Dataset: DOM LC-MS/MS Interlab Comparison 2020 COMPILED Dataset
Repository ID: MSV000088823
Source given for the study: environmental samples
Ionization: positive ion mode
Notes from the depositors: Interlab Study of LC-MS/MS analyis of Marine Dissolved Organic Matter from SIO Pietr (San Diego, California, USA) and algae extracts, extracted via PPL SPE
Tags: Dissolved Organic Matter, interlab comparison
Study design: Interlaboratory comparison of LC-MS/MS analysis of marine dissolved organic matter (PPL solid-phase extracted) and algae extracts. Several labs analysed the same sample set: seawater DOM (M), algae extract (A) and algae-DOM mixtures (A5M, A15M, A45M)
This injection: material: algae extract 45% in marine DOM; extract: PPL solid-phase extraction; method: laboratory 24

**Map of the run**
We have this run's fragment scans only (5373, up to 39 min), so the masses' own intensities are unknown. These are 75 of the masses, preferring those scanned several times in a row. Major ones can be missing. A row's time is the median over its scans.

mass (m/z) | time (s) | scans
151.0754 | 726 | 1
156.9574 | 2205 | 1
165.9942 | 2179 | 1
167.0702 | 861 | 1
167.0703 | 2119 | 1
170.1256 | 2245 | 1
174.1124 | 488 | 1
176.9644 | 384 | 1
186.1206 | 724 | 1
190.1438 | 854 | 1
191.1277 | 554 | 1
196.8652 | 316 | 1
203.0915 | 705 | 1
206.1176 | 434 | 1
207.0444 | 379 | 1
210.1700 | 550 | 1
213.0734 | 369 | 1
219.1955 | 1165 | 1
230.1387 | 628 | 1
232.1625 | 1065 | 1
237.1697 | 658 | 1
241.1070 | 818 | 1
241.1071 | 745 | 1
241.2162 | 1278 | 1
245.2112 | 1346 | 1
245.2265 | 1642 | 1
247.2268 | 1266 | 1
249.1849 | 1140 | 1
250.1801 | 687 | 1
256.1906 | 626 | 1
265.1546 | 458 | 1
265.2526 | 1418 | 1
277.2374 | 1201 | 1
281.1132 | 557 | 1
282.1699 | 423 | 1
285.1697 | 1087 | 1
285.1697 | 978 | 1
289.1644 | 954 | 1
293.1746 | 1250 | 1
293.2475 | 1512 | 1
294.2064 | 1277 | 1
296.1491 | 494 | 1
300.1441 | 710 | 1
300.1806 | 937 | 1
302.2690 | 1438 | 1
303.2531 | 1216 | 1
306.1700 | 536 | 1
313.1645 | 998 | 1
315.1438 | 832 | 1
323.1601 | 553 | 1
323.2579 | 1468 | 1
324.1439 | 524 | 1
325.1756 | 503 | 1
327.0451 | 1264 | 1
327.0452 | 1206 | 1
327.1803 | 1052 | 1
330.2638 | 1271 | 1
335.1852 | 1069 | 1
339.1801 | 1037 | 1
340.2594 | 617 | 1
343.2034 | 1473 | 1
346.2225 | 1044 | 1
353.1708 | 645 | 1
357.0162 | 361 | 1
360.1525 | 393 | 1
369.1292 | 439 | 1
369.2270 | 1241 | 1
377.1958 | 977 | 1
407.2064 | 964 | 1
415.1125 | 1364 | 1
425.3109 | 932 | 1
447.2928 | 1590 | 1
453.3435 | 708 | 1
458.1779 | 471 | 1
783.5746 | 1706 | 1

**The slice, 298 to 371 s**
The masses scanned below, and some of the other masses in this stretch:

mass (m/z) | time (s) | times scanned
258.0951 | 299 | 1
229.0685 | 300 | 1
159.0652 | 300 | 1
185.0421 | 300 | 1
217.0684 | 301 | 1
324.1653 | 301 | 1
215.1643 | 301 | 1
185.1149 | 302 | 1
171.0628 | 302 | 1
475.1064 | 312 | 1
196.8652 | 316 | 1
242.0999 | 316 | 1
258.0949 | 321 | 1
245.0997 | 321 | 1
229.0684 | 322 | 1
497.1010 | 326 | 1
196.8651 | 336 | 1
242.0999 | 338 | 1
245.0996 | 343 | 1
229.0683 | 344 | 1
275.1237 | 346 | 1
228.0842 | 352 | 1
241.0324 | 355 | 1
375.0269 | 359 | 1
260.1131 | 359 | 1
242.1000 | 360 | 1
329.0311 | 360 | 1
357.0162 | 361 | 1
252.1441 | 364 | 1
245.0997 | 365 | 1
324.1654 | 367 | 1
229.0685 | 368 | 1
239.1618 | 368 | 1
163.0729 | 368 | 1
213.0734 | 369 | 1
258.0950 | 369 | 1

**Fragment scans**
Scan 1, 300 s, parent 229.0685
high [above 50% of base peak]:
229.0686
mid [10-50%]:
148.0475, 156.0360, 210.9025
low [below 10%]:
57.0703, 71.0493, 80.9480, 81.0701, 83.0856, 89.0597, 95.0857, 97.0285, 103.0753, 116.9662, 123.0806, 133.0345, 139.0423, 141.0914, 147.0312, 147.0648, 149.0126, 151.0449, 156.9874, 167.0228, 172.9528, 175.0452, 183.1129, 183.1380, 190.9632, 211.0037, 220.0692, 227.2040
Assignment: Composition C8H14NaO6+; not identified further. This scan alone may not settle the call.

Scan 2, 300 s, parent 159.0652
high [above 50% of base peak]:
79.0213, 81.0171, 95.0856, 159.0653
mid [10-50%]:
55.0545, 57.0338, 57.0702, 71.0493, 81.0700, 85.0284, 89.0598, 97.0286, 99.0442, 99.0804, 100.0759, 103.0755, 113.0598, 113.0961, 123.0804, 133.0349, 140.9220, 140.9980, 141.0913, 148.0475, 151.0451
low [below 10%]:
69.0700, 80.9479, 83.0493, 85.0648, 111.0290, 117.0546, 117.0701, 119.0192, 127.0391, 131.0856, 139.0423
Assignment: C7H11O4+; most likely C7H10O4 as [M+H]+. No structure assigned.

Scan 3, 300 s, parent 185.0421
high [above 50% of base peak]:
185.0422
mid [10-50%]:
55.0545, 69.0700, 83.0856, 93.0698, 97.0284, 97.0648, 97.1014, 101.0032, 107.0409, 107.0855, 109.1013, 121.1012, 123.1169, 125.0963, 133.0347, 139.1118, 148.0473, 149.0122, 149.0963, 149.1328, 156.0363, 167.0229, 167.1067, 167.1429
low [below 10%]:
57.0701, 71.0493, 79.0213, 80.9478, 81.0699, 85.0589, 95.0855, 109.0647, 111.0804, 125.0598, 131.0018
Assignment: Best ion formula, uncertain: C6H10NaO5+.

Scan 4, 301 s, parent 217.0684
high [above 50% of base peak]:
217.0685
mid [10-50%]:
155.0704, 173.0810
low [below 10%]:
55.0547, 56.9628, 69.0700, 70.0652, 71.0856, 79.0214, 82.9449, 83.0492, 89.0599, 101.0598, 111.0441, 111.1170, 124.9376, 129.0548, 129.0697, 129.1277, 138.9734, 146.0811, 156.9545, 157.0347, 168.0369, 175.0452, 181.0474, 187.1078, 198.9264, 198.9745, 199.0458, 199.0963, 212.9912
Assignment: Best ion formula, uncertain: C7H14NaO6+. The call may need more than this one scan.

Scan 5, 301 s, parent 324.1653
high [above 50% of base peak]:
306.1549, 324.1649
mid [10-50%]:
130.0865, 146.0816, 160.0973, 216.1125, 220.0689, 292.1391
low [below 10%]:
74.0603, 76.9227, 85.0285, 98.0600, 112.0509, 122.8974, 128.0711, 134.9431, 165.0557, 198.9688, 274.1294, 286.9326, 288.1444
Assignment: C13H26NO8+; most likely C13H25NO8 as [M+H]+. No structure assigned.
Peaks: 74.0603 = C3H8NO+; 85.0285 = C4H5O2+; 98.0600 = C5H8NO+; 128.0711 = C6H10NO2+ (C7H16O6 lost); 130.0865 = C6H12NO2+ (C7H14O6 lost); 146.0816 = C6H12NO3+ (C7H14O5 lost); 160.0973 = C7H14NO3+ (C6H12O5 lost); 165.0557 = C9H9O3+; 274.1294 = C12H20NO6+; 288.1444 = C13H22NO6+ (2 H2O lost); 292.1391 = C12H22NO7+ (CH4O lost); 306.1549 = C13H24NO7+ (H2O lost); 324.1649 = C13H26NO8+ (precursor)

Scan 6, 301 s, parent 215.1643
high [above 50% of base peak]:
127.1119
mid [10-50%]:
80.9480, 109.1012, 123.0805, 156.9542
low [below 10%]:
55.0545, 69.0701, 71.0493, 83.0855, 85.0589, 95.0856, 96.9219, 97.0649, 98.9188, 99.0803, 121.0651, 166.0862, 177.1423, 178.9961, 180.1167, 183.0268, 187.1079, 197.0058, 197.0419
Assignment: Best ion formula, uncertain: C12H23O3+.
Peaks: 55.0545 = C4H7+ (C8H16O3 lost); 69.0701 = C5H9+ (C7H14O3 lost); 71.0493 = C4H7O+ (C8H16O2 lost); 95.0856 = C7H11+ (C5H12O3 lost); 97.0649 = C6H9O+ (C6H14O2 lost); 99.0803 = C6H11O+ (C6H12O2 lost); 109.1012 = C8H13+ (C4H10O3 lost); 127.1119 = C8H15O+ (C4H8O2 lost)

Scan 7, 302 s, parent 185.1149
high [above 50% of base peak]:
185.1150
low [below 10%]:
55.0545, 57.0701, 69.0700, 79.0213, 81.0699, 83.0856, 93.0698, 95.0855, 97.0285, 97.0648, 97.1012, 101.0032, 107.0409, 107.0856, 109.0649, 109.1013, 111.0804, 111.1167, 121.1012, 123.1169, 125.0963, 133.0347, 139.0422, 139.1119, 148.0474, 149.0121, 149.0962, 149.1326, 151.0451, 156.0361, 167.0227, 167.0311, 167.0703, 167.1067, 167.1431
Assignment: Composition C8H18NaO3+; not identified further.

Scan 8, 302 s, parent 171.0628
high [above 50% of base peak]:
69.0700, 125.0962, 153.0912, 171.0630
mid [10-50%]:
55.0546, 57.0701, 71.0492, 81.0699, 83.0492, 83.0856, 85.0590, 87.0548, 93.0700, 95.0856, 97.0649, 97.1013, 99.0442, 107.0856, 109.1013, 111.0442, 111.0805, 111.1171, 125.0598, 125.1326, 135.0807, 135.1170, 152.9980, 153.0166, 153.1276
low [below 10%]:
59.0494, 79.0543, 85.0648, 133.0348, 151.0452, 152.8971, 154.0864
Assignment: C6H12NaO4+; most likely C6H12O4 as [M+Na]+. No structure assigned.

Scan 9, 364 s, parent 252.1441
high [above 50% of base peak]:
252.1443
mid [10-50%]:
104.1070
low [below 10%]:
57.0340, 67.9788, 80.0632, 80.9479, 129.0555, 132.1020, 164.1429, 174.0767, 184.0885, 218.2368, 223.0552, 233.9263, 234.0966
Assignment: C10H22NO6+; most likely C10H22NO6 as [M]+. No structure assigned.
Peaks: 104.1070 = C5H14NO+ (C5H8O5 lost); 129.0555 = C6H9O3+; 132.1020 = C6H14NO2+ (C4H8O4 lost); 252.1443 = C10H22NO6+ (precursor)
Ranked candidates for C10H22NO6 [M]+: 0.20 C[N+](C)(C)CCOC(=O)C(O)C(O)C(O)CO (in silico); 0.80 not listed

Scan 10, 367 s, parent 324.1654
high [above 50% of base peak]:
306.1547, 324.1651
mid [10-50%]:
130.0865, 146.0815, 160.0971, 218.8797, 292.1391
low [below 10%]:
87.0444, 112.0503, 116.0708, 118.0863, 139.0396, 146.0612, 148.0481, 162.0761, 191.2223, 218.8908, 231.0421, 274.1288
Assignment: C13H26NO8+; most likely C13H25NO8 as [M+H]+. No structure assigned.
Peaks: 87.0444 = C4H7O2+; 116.0708 = C5H10NO2+; 118.0863 = C5H12NO2+; 130.0865 = C6H12NO2+ (C7H14O6 lost); 139.0396 = C7H7O3+; 146.0815 = C6H12NO3+ (C7H14O5 lost); 160.0971 = C7H14NO3+ (C6H12O5 lost); 162.0761 = C6H12NO4+ (C7H14O4 lost); 274.1288 = C12H20NO6+; 292.1391 = C12H22NO7+ (CH4O lost); 306.1547 = C13H24NO7+ (H2O lost); 324.1651 = C13H26NO8+ (precursor)

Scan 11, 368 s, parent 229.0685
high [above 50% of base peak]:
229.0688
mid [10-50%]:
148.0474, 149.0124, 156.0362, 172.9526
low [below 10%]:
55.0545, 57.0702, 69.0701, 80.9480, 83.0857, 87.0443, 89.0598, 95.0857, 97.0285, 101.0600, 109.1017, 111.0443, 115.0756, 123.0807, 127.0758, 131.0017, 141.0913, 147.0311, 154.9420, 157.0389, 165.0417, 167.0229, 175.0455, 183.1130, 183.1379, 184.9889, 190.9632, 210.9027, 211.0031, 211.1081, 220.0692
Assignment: Best ion formula, uncertain: C8H14NaO6+. This scan alone may not settle the call.

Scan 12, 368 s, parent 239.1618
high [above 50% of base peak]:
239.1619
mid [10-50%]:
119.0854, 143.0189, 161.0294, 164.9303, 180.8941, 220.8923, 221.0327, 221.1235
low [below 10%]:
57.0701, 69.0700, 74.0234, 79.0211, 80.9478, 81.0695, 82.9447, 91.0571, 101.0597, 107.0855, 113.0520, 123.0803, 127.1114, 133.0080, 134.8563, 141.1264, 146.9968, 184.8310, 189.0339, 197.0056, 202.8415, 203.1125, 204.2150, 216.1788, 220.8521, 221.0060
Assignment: Best ion formula, uncertain: C12H24NaO3+. This ion alone may not settle the call.

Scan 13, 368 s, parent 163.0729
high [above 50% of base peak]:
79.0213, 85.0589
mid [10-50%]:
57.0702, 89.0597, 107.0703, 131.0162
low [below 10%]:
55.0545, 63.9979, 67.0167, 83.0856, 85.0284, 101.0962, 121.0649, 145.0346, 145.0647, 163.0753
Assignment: C10H11O2+; most likely C10H10O2 as [M+H]+. No structure assigned. Much of the strong signal is not assigned to this ion.

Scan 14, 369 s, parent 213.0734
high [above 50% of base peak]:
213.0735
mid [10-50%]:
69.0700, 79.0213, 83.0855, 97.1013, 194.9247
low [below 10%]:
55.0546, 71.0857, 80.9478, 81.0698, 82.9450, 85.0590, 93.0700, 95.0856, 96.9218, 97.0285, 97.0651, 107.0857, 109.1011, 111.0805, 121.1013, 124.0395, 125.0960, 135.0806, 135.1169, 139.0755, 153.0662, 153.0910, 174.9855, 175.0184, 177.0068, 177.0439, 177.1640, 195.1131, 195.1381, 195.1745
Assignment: Best ion formula, uncertain: C8H14NaO5+.

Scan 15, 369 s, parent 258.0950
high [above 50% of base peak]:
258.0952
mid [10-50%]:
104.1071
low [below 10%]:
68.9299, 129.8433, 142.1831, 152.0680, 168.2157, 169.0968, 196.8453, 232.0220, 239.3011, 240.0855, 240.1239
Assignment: Composition C9H17NNaO6+; not identified further. This ion alone may not settle the call.

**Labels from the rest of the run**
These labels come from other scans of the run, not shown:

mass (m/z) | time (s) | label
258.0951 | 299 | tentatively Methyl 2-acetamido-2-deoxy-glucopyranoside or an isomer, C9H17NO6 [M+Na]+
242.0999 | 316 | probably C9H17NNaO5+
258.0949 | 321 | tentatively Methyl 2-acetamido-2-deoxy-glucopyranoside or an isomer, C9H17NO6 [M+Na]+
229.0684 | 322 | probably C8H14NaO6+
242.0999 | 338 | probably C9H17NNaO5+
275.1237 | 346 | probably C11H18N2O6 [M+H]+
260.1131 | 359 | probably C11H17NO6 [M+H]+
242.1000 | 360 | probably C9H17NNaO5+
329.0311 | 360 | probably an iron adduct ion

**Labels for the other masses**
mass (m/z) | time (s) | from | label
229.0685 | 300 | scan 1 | probably C8H14NaO6+
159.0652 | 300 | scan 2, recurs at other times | probably C7H10O4 [M+H]+ (perhaps background, or a peak's tail)
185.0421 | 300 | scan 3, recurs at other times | tentatively C6H10NaO5+ (perhaps background, or a peak's tail)
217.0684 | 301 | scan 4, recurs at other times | tentatively C7H14NaO6+ (perhaps background, or a peak's tail)
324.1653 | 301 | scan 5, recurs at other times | probably C13H25NO8 [M+H]+ (perhaps background, or a peak's tail)
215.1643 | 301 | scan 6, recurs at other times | tentatively C12H23O3+ (perhaps background, or a peak's tail)
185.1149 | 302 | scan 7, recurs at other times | probably C8H18NaO3+ (perhaps background, or a peak's tail)
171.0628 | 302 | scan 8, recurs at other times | probably C6H12O4 [M+Na]+ (perhaps background, or a peak's tail)
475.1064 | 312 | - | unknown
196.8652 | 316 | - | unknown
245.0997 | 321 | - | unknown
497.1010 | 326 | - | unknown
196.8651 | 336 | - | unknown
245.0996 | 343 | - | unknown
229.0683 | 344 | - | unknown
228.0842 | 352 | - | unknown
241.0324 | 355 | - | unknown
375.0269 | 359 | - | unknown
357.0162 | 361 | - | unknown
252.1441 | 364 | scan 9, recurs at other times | probably C10H22NO6 [M]+ (perhaps background, or a peak's tail)
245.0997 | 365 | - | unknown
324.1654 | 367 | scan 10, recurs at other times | probably C13H25NO8 [M+H]+ (perhaps background, or a peak's tail)
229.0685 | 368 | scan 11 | tentatively C8H14NaO6+
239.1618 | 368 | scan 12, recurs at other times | tentatively C12H24NaO3+ (perhaps background, or a peak's tail)
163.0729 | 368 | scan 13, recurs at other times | probably C10H10O2 [M+H]+ (the spectrum may be mixed) (perhaps background, or a peak's tail)
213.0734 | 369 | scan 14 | tentatively C8H14NaO5+
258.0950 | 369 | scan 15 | probably C9H17NNaO6+